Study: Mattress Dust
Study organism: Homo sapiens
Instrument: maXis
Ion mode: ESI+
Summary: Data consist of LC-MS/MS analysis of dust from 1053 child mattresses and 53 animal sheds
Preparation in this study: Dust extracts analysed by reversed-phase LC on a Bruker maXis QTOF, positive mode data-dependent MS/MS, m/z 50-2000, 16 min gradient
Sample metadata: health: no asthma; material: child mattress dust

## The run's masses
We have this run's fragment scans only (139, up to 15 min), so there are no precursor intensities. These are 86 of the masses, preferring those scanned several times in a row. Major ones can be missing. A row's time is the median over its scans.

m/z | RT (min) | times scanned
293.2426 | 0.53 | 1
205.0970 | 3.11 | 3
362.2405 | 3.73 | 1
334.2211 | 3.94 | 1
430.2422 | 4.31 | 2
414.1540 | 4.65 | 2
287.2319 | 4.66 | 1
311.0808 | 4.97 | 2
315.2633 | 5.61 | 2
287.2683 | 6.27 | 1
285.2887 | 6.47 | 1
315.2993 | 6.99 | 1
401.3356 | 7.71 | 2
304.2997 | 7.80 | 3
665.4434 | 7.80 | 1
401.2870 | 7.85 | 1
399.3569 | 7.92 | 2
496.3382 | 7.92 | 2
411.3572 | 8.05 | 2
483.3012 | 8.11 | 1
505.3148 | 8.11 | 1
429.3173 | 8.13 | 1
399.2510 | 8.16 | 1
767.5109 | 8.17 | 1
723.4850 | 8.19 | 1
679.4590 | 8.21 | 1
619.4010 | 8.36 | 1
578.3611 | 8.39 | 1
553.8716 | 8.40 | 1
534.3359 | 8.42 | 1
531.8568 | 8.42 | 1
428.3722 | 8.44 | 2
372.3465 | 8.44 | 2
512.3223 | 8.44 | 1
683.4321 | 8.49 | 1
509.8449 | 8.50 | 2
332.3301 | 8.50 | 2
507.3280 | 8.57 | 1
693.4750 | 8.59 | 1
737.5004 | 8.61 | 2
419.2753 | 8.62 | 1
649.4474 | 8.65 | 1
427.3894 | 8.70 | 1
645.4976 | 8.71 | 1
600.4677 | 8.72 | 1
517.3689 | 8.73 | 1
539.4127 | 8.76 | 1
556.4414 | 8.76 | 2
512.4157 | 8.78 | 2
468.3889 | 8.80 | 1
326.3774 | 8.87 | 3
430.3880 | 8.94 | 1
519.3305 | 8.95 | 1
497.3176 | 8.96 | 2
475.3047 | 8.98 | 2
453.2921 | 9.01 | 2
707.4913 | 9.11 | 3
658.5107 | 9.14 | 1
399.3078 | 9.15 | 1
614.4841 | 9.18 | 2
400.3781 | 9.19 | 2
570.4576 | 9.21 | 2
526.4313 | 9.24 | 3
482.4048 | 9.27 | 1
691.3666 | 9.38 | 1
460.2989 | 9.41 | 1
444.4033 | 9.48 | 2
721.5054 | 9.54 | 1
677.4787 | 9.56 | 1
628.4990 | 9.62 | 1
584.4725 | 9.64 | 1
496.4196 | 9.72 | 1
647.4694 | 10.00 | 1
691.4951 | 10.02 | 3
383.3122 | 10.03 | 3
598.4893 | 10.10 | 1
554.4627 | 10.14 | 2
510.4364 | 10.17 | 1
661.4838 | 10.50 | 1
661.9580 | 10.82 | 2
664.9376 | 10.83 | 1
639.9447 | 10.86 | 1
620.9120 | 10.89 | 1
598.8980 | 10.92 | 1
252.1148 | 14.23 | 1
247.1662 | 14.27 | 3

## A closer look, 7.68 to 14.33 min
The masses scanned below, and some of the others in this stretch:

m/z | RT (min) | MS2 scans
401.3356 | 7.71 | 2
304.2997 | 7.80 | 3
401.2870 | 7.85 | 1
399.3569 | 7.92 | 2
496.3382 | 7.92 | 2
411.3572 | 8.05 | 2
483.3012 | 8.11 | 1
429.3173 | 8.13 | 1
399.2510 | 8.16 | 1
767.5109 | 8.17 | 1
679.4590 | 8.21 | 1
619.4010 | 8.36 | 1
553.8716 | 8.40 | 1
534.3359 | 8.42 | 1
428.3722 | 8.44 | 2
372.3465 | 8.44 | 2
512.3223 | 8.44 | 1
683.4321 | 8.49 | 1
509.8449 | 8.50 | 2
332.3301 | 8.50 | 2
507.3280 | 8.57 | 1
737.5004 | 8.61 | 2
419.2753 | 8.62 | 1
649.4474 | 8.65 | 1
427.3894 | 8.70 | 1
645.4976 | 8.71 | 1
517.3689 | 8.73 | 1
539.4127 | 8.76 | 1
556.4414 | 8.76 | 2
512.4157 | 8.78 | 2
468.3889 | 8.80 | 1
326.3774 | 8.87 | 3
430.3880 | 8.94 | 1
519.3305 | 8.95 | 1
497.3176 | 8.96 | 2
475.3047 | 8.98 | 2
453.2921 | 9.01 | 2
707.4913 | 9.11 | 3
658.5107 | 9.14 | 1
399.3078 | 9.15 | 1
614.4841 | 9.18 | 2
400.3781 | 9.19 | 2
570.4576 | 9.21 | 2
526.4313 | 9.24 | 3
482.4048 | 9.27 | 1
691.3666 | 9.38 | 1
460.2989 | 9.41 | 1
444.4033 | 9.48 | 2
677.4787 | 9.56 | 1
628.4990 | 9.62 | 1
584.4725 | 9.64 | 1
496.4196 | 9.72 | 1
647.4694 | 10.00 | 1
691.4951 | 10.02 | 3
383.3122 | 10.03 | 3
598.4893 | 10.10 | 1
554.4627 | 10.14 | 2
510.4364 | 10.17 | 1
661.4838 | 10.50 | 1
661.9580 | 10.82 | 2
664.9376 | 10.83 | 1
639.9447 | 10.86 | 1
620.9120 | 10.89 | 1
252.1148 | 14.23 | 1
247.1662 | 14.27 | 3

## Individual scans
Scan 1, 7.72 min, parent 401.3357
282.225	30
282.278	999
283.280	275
Tentatively CCCCCCCCCCCCCCCC(=O)NCCN(CCO)CC(=O)O or a related isomer (C22H44N2O4, [M+H]+). Estimated probability 0.62. Class: Carboxylic acids and derivatives. A better scan would help confirm this.
Fragment ions:
282.278 = C18H36NO+

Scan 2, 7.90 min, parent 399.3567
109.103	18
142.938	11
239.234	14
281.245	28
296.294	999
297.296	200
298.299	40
Likely pendecamaine, CCCCCCCCCCCCCCCC(=O)NCCC[N+](C)(C)CC(=O)[O-] or a close isomer (C23H46N2O3, [M+H]+). Estimated probability 0.80.
Fragment ions:
296.294 = C19H38NO+

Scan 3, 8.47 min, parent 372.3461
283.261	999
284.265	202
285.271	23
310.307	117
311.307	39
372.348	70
C22H46NO3+; most likely C22H45NO3 as [M+H]+. No structure assigned. Estimated probability 0.82.
Fragment ions:
372.348 = C22H46NO3+ (precursor)
310.307 = C20H40NO+
283.261 = C18H35O2+
Candidates for C22H46NO3 [M]+, with the chance of each:
11% 2-hexadecanoyloxyethyl-(2-hydroxyethyl)-dimethylazanium, CCCCCCCCCCCCCCCC(=O)OCC[N+](C)(C)CCO
89% none of these

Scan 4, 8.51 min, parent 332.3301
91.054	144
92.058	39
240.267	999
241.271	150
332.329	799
Tentatively dodecyl-[(4-ethylphenyl)methyl]-dimethylazanium, CCCCCCCCCCCC[N+](C)(C)Cc1ccc(CC)cc1 or a related isomer (C23H42N, [M]+). A better scan would help confirm this. Estimated probability 0.54.
Fragment ions:
332.329 = C23H42N+ (precursor)
240.267 = C16H34N+
91.054 = C7H7+

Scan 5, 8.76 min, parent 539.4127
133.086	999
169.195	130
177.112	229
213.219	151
Tentatively Octaethylene glycol monododecyl ether, CCCCCCCCCCCCOCCOCCOCCOCCOCCOCCOCCOCCO or a related isomer (C28H58O9, [M+H]+). Estimated probability 0.51. Class: Organooxygen compounds.
Fragment ions:
177.112 = C8H17O4+
169.195 = C12H25+
133.086 = C6H13O3+

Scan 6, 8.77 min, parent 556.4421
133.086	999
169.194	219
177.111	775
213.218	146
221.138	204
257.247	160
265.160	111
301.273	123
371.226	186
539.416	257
Comes out with scan 5, and together they fit one molecule, C28H58O9, as [M+H]+ there and [M+NH4]+ here. Tentatively Octaethylene glycol monododecyl ether, CCCCCCCCCCCCOCCOCCOCCOCCOCCOCCOCCOCCO or a related isomer (C28H58O9, [M+NH4]+). Estimated probability 0.60.
Fragment ions:
539.416 = C28H59O9+
371.226 = C16H35O9+
301.273 = C18H37O3+
257.247 = C16H33O2+
221.138 = C10H21O5+
177.111 = C8H17O4+
169.194 = C12H25+
133.086 = C6H13O3+

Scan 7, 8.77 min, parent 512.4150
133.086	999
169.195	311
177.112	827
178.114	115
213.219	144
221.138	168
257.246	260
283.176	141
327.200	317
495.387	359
Tentatively Dodecylheptaglycol, CCCCCCCCCCCCOCCOCCOCCOCCOCCOCCOCCO or a related isomer (C26H54O8, [M+NH4]+). Estimated probability 0.64.
Fragment ions:
495.387 = C26H55O8+
327.200 = C14H31O8+
283.176 = C12H27O7+
257.246 = C16H33O2+
221.138 = C10H21O5+
213.219 = C14H29O+
177.112 = C8H17O4+
169.195 = C12H25+
133.086 = C6H13O3+

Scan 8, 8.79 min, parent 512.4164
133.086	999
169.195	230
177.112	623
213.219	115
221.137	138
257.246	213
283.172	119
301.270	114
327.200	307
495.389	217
Tentatively Dodecylheptaglycol, CCCCCCCCCCCCOCCOCCOCCOCCOCCOCCOCCO or a related isomer (C26H54O8, [M+NH4]+). Estimated probability 0.64. Class: Organooxygen compounds.
Fragment ions:
495.389 = C26H55O8+
327.200 = C14H31O8+
283.172 = C12H27O7+
257.246 = C16H33O2+
221.137 = C10H21O5+
213.219 = C14H29O+
177.112 = C8H17O4+
169.195 = C12H25+
133.086 = C6H13O3+

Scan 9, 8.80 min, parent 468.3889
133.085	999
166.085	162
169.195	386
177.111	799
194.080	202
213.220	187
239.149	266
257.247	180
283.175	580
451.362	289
Tentatively Hexaethylene glycol monododecyl ether, CCCCCCCCCCCCOCCOCCOCCOCCOCCOCCO or a related isomer (C24H50O7, [M+NH4]+). Estimated probability 0.52. Class: Organooxygen compounds.
Fragment ions:
451.362 = C24H51O7+
283.175 = C12H27O7+
257.247 = C16H33O2+
239.149 = C10H23O6+
213.220 = C14H29O+
169.195 = C12H25+
166.085 = C9H12NO2+

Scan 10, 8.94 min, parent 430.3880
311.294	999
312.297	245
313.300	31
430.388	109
Tentatively bis(2-hydroxyethyl)-methyl-(2-octadecanoyloxyethyl)azanium, CCCCCCCCCCCCCCCCCC(=O)OCC[N+](C)(CCO)CCO or a related isomer (C25H52NO4, [M]+). Estimated probability 0.62.
Fragment ions:
430.388 = C25H52NO4+ (precursor)
311.294 = C20H39O2+

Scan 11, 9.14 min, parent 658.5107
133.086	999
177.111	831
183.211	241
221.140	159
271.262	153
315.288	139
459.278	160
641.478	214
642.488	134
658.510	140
Tentatively C13-Alcohol-10-ethoxylate, CCCCCCCCCCCCCOCCOCCOCCOCCOCCOCCOCCOCCOCCOCCO or a related isomer (C33H68O11, [M+NH4]+). Estimated probability 0.52. Class: Organooxygen compounds.
Fragment ions:
658.510 = C33H72NO11+ (precursor)
641.478 = C33H69O11+
459.278 = C20H43O11+
315.288 = C19H39O3+
271.262 = C17H35O2+
221.140 = C10H21O5+
183.211 = C13H27+
177.111 = C8H17O4+
133.086 = C6H13O3+
Candidates for C33H68O11 [M+NH4]+, with the chance of each:
41% C13-Alcohol-10-ethoxylate, CCCCCCCCCCCCCOCCOCCOCCOCCOCCOCCOCCOCCOCCOCCO
4% CC(C)CCCCCCCCCCOCCOCCOCCOCCOCCOCCOCCOCCOCCOCCO
55% none of these

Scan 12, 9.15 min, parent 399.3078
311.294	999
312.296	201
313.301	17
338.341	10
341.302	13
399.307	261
Tentatively 2-[2-[2-(2-tridecan-7-yloxyethoxy)ethoxy]ethoxy]ethanol, CCCCCCC(CCCCCC)OCCOCCOCCOCCO or a related isomer (C21H44O5, [M+Na]+). Another ion of the same compound would help confirm this. Estimated probability 0.52.
Fragment ions:
399.307 = C21H44NaO5+ (precursor)
311.294 = C20H39O2+

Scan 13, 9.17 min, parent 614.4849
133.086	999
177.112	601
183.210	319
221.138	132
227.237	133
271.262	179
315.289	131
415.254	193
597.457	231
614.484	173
Tentatively CCCCCCCCCCCCCOCCOCCOCCOCCOCCOCCOCCOCCOCCO or a related isomer (C31H64O10, [M+NH4]+). Estimated probability 0.50.
Fragment ions:
614.484 = C31H68NO10+ (precursor)
597.457 = C31H65O10+
415.254 = C18H39O10+
315.289 = C19H39O3+
271.262 = C17H35O2+
227.237 = C15H31O+
221.138 = C10H21O5+
183.210 = C13H27+
177.112 = C8H17O4+
133.086 = C6H13O3+
Candidates for C31H64O10 [M+NH4]+, with the chance of each:
37% CCCCCCCCCCCCCOCCOCCOCCOCCOCCOCCOCCOCCOCCO
6% CC(C)CCCCCCCCCCOCCOCCOCCOCCOCCOCCOCCOCCOCCO
4% CCCCCCCCCCC(C)COCCOCCOCCOCCOCCOCCOCCOCCOCCO
53% none of these

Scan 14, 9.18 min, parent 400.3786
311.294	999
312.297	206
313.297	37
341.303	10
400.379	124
Tentatively 2-hydroxyethyl-dimethyl-(2-octadecanoyloxyethyl)azanium, CCCCCCCCCCCCCCCCCC(=O)OCC[N+](C)(C)CCO or a related isomer (C24H50NO3, [M]+). Estimated probability 0.59.
Fragment ions:
400.379 = C24H50NO3+ (precursor)
311.294 = C20H39O2+

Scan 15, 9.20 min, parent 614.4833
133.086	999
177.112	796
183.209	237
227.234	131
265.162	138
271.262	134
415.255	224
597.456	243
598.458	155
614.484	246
Tentatively CCCCCCCCCCCCCOCCOCCOCCOCCOCCOCCOCCOCCOCCO or a related isomer (C31H64O10, [M+NH4]+). Estimated probability 0.50. Class: Organooxygen compounds.
Fragment ions:
614.484 = C31H68NO10+ (precursor)
598.458 = C30H64NO10+
597.456 = C31H65O10+
415.255 = C18H39O10+
271.262 = C17H35O2+
265.162 = C12H25O6+
183.209 = C13H27+
177.112 = C8H17O4+
133.086 = C6H13O3+
Candidates for C31H64O10 [M+NH4]+, with the chance of each:
37% CCCCCCCCCCCCCOCCOCCOCCOCCOCCOCCOCCOCCOCCO
6% CC(C)CCCCCCCCCCOCCOCCOCCOCCOCCOCCOCCOCCOCCO
4% CCCCCCCCCCC(C)COCCOCCOCCOCCOCCOCCOCCOCCOCCO
53% none of these

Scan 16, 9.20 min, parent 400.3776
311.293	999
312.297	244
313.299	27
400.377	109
Tentatively 2-hydroxyethyl-dimethyl-(2-octadecanoyloxyethyl)azanium, CCCCCCCCCCCCCCCCCC(=O)OCC[N+](C)(C)CCO or a related isomer (C24H50NO3, [M]+). Estimated probability 0.59.
Fragment ions:
400.377 = C24H50NO3+ (precursor)
311.293 = C20H39O2+

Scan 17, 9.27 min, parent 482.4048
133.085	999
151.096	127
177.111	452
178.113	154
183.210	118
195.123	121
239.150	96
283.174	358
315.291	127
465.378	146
C25H56NO7+; most likely C25H52O7 as [M+NH4]+. No structure assigned. Estimated probability 0.86.
Fragment ions:
465.378 = C25H53O7+
283.174 = C12H27O7+
239.150 = C10H23O6+
195.123 = C8H19O5+
183.210 = C13H27+
151.096 = C6H15O4+
Candidates for C25H52O7 [M+NH4]+, with the chance of each:
24% CCCCCCCCCCCCCOCCOCCOCCOCCOCCOCCO
8% CCCCCCCCCCCC(C)OCCOCCOCCOCCOCCOCCO (in silico)
68% none of these

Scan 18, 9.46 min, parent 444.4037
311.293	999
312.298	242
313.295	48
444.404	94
Ion formula probably C26H54NO4+. Estimated probability 0.68.
Fragment ions:
444.404 = C26H54NO4+ (precursor)
311.293 = C20H39O2+
Candidates for C26H54NO4 [M]+, with the chance of each:
11% CCCCCCCCCCCCCCCCCC(=O)OCC[N+](C)(C)CCOCCO (in silico)
89% none of these

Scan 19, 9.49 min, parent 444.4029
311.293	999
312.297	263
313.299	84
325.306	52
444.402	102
Ion formula probably C26H54NO4+. Estimated probability 0.68.
Fragment ions:
444.402 = C26H54NO4+ (precursor)
311.293 = C20H39O2+
Candidates for C26H54NO4 [M]+, with the chance of each:
11% CCCCCCCCCCCCCCCCCC(=O)OCC[N+](C)(C)CCOCCO (in silico)
89% none of these

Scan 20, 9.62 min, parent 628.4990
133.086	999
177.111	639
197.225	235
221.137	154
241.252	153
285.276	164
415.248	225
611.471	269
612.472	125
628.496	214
C32H70NO10+; most likely C32H66O10 as [M+NH4]+. No structure assigned. A better scan would help confirm this. Estimated probability 0.89.
Fragment ions:
628.496 = C32H70NO10+ (precursor)
611.471 = C32H67O10+
285.276 = C18H37O2+
241.252 = C16H33O+
221.137 = C10H21O5+
197.225 = C14H29+
177.111 = C8H17O4+
133.086 = C6H13O3+
Candidates for C32H66O10 [M+NH4]+, with the chance of each:
38% CCCCCCCCCCCCCCOCCOCCOCCOCCOCCOCCOCCOCCOCCO
62% none of these

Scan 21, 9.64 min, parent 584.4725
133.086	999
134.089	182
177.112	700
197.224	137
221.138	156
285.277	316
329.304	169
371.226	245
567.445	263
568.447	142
Tentatively CCCCCCCCCCCCCCOCCOCCOCCOCCOCCOCCOCCOCCO or a related isomer (C30H62O9, [M+NH4]+). Estimated probability 0.52.
Fragment ions:
568.447 = C29H62NO9+
567.445 = C30H63O9+
371.226 = C16H35O9+
285.277 = C18H37O2+
221.138 = C10H21O5+
197.224 = C14H29+
177.112 = C8H17O4+
133.086 = C6H13O3+

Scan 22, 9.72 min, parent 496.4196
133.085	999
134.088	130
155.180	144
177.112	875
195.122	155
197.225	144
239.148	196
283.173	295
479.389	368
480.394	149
C26H58NO7+; most likely C26H54O7 as [M+NH4]+. No structure assigned. A better scan would help confirm this. Estimated probability 0.88.
Fragment ions:
479.389 = C26H55O7+
283.173 = C12H27O7+
239.148 = C10H23O6+
197.225 = C14H29+
195.122 = C8H19O5+
155.180 = C11H23+
Candidates for C26H54O7 [M+NH4]+, with the chance of each:
35% 3,6,9,12,15,18-Hexaoxadotriacontan-1-ol, CCCCCCCCCCCCCCOCCOCCOCCOCCOCCOCCO
6% CCCCCCCCCCCCC(C)OCCOCCOCCOCCOCCOCCO (in silico)
59% none of these

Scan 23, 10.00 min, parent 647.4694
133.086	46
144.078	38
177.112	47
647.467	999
C33H68NaO10+; most likely C33H68O10 as [M+Na]+. No structure assigned. A better scan would help confirm this. Estimated probability 0.72.
Fragment ions:
647.467 = C33H68NaO10+ (precursor)
177.112 = C8H17O4+
133.086 = C6H13O3+
Candidates for C33H68O10 [M+Na]+, with the chance of each:
17% CCCCCCCCCCCCCCCOCCOCCOCCOCCOCCOCCOCCOCCOCCO
7% CCCCCCCCCCCCOCC(C)OCC(C)OCC(C)OCCOCCOCCOCCOCCOCCO
6% CCCCCCCCCCCCCOCCOCCOCCOCCOCCOCCOCCOCCOCCOCC
70% none of these

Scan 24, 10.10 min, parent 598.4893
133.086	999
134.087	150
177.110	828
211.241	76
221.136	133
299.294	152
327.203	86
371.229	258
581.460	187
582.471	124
Tentatively CCCCCCCCCCCCCCCOCCOCCOCCOCCOCCOCCOCCOCCO or a related isomer (C31H64O9, [M+NH4]+). Estimated probability 0.51.
Fragment ions:
581.460 = C31H65O9+
371.229 = C16H35O9+
327.203 = C14H31O8+
299.294 = C19H39O2+
211.241 = C15H31+
Candidates for C31H64O9 [M+NH4]+, with the chance of each:
41% CCCCCCCCCCCCCCCOCCOCCOCCOCCOCCOCCOCCOCCO
59% none of these

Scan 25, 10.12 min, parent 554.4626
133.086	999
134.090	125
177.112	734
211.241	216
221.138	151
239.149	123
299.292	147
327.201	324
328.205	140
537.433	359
Tentatively CCCCCCCCCCCCCCCOCCOCCOCCOCCOCCOCCOCCO or a related isomer (C29H60O8, [M+NH4]+). Estimated probability 0.54. Class: Organooxygen compounds.
Fragment ions:
537.433 = C29H61O8+
327.201 = C14H31O8+
299.292 = C19H39O2+
239.149 = C10H23O6+
211.241 = C15H31+

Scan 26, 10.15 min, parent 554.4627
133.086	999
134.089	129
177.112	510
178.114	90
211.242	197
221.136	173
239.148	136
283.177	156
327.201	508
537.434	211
Tentatively CCCCCCCCCCCCCCCOCCOCCOCCOCCOCCOCCOCCO or a related isomer (C29H60O8, [M+NH4]+). Estimated probability 0.54. Class: Organooxygen compounds.
Fragment ions:
537.434 = C29H61O8+
327.201 = C14H31O8+
239.148 = C10H23O6+
211.242 = C15H31+

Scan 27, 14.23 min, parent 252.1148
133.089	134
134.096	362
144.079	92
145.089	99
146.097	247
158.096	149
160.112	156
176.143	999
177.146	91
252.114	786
Ranked ion formulas (unconfirmed): C14H19ClNO+, score 0.35. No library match.

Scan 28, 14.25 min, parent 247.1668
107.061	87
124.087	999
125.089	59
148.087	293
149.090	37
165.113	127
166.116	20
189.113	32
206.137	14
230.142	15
Ion formula probably C12H19N6+. Estimated probability 0.74.
Fragment ions:
165.113 = C8H13N4+
148.087 = C8H10N3+
124.087 = C6H10N3+
107.061 = C6H7N2+

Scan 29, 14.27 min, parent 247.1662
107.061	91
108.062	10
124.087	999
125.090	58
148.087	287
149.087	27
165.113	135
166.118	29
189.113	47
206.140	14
Ion formula probably C12H19N6+. Estimated probability 0.74.
Fragment ions:
189.113 = C10H13N4+
165.113 = C8H13N4+
148.087 = C8H10N3+
124.087 = C6H10N3+
107.061 = C6H7N2+

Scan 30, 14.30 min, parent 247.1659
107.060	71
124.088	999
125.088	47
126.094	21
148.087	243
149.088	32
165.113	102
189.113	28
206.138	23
Ion formula probably C12H19N6+. Estimated probability 0.74.
Fragment ions:
165.113 = C8H13N4+
148.087 = C8H10N3+
124.088 = C6H10N3+
107.060 = C6H7N2+

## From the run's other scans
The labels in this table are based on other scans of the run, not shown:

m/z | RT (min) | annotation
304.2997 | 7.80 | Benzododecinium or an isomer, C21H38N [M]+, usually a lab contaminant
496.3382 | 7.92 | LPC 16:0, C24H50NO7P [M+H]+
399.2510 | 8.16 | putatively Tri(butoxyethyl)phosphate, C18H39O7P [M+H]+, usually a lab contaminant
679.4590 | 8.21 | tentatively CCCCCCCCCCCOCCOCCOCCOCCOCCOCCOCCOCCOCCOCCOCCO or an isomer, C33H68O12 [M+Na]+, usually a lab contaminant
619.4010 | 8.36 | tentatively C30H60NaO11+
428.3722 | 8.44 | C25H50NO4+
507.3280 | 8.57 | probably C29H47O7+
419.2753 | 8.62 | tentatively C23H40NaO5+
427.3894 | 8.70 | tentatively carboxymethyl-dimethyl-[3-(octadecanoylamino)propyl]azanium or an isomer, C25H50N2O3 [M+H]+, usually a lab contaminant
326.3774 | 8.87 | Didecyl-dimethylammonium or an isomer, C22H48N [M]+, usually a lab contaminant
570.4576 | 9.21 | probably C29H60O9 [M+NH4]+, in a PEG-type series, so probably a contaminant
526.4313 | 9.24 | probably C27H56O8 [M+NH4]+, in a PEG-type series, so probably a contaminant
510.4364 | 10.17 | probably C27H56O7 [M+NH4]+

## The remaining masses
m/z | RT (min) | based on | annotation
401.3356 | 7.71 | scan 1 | tentatively CCCCCCCCCCCCCCCC(=O)NCCN(CCO)CC(=O)O or an isomer, C22H44N2O4 [M+H]+, usually a lab contaminant
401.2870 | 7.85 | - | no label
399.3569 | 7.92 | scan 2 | likely pendecamaine or an isomer, C23H46N2O3 [M+H]+, usually a lab contaminant
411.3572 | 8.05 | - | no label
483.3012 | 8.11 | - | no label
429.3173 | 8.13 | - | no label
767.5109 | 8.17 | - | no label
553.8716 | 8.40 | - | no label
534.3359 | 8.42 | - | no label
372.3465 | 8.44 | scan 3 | probably C22H45NO3 [M+H]+
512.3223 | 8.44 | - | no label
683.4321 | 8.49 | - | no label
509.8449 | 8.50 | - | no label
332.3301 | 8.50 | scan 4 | tentatively dodecyl-[(4-ethylphenyl)methyl]-dimethylazanium or an isomer, C23H42N [M]+, usually a lab contaminant
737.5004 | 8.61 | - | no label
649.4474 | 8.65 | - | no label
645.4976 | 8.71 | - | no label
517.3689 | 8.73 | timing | probably [M+Na]+ of the molecule that gives 512.4157 (tentatively Dodecylheptaglycol or an isomer), usually a lab contaminant
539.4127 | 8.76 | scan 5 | tentatively Octaethylene glycol monododecyl ether or an isomer, C28H58O9 [M+H]+, usually a lab contaminant
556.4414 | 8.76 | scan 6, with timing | probably [M+NH4]+ of the molecule that gives 539.4127 (tentatively Octaethylene glycol monododecyl ether or an isomer), usually a lab contaminant
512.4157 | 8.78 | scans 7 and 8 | tentatively Dodecylheptaglycol or an isomer, C26H54O8 [M+NH4]+, usually a lab contaminant
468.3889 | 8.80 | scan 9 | tentatively Hexaethylene glycol monododecyl ether or an isomer, C24H50O7 [M+NH4]+, usually a lab contaminant
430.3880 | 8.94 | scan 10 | tentatively bis(2-hydroxyethyl)-methyl-(2-octadecanoyloxyethyl)azanium or an isomer, C25H52NO4 [M]+, usually a lab contaminant
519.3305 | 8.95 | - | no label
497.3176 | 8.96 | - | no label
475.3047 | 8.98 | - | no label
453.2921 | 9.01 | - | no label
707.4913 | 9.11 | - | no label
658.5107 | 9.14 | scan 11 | tentatively C13-Alcohol-10-ethoxylate or an isomer, C33H68O11 [M+NH4]+, usually a lab contaminant
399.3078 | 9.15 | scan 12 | tentatively 2-[2-[2-(2-tridecan-7-yloxyethoxy)ethoxy]ethoxy]ethanol or an isomer, C21H44O5 [M+Na]+, usually a lab contaminant
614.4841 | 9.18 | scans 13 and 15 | tentatively CCCCCCCCCCCCCOCCOCCOCCOCCOCCOCCOCCOCCOCCO or an isomer, C31H64O10 [M+NH4]+, usually a lab contaminant
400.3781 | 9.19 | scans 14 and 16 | tentatively 2-hydroxyethyl-dimethyl-(2-octadecanoyloxyethyl)azanium or an isomer, C24H50NO3 [M]+, usually a lab contaminant
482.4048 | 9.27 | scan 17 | probably C25H52O7 [M+NH4]+, in a PEG-type series, so probably a contaminant
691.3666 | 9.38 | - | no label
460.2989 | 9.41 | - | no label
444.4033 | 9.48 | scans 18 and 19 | tentatively C26H54NO4+
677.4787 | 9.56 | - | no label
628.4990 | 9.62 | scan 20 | probably C32H66O10 [M+NH4]+
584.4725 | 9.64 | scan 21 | tentatively CCCCCCCCCCCCCCOCCOCCOCCOCCOCCOCCOCCOCCO or an isomer, C30H62O9 [M+NH4]+, usually a lab contaminant
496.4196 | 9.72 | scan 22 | probably C26H54O7 [M+NH4]+
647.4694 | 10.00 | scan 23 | probably C33H68O10 [M+Na]+
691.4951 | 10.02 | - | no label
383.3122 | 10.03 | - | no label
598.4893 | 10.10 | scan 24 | tentatively CCCCCCCCCCCCCCCOCCOCCOCCOCCOCCOCCOCCOCCO or an isomer, C31H64O9 [M+NH4]+, usually a lab contaminant
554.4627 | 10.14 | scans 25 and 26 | tentatively CCCCCCCCCCCCCCCOCCOCCOCCOCCOCCOCCOCCO or an isomer, C29H60O8 [M+NH4]+, usually a lab contaminant
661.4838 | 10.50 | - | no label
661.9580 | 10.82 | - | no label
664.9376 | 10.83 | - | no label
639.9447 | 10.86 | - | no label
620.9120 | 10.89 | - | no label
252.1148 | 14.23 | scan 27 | no label
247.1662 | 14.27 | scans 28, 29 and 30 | tentatively C12H19N6+

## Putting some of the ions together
- At 8.76 min, 2 masses probably come from one molecule, tentatively Octaethylene glycol monododecyl ether or an isomer (C28H58O9), usually a lab contaminant: 539.4127 [M+H]+ and 556.4414 [M+NH4]+.
- At 8.78 min, 2 masses probably come from one molecule, tentatively Dodecylheptaglycol or an isomer (C26H54O8), usually a lab contaminant: 512.4157 [M+NH4]+ and 517.3689 [M+Na]+.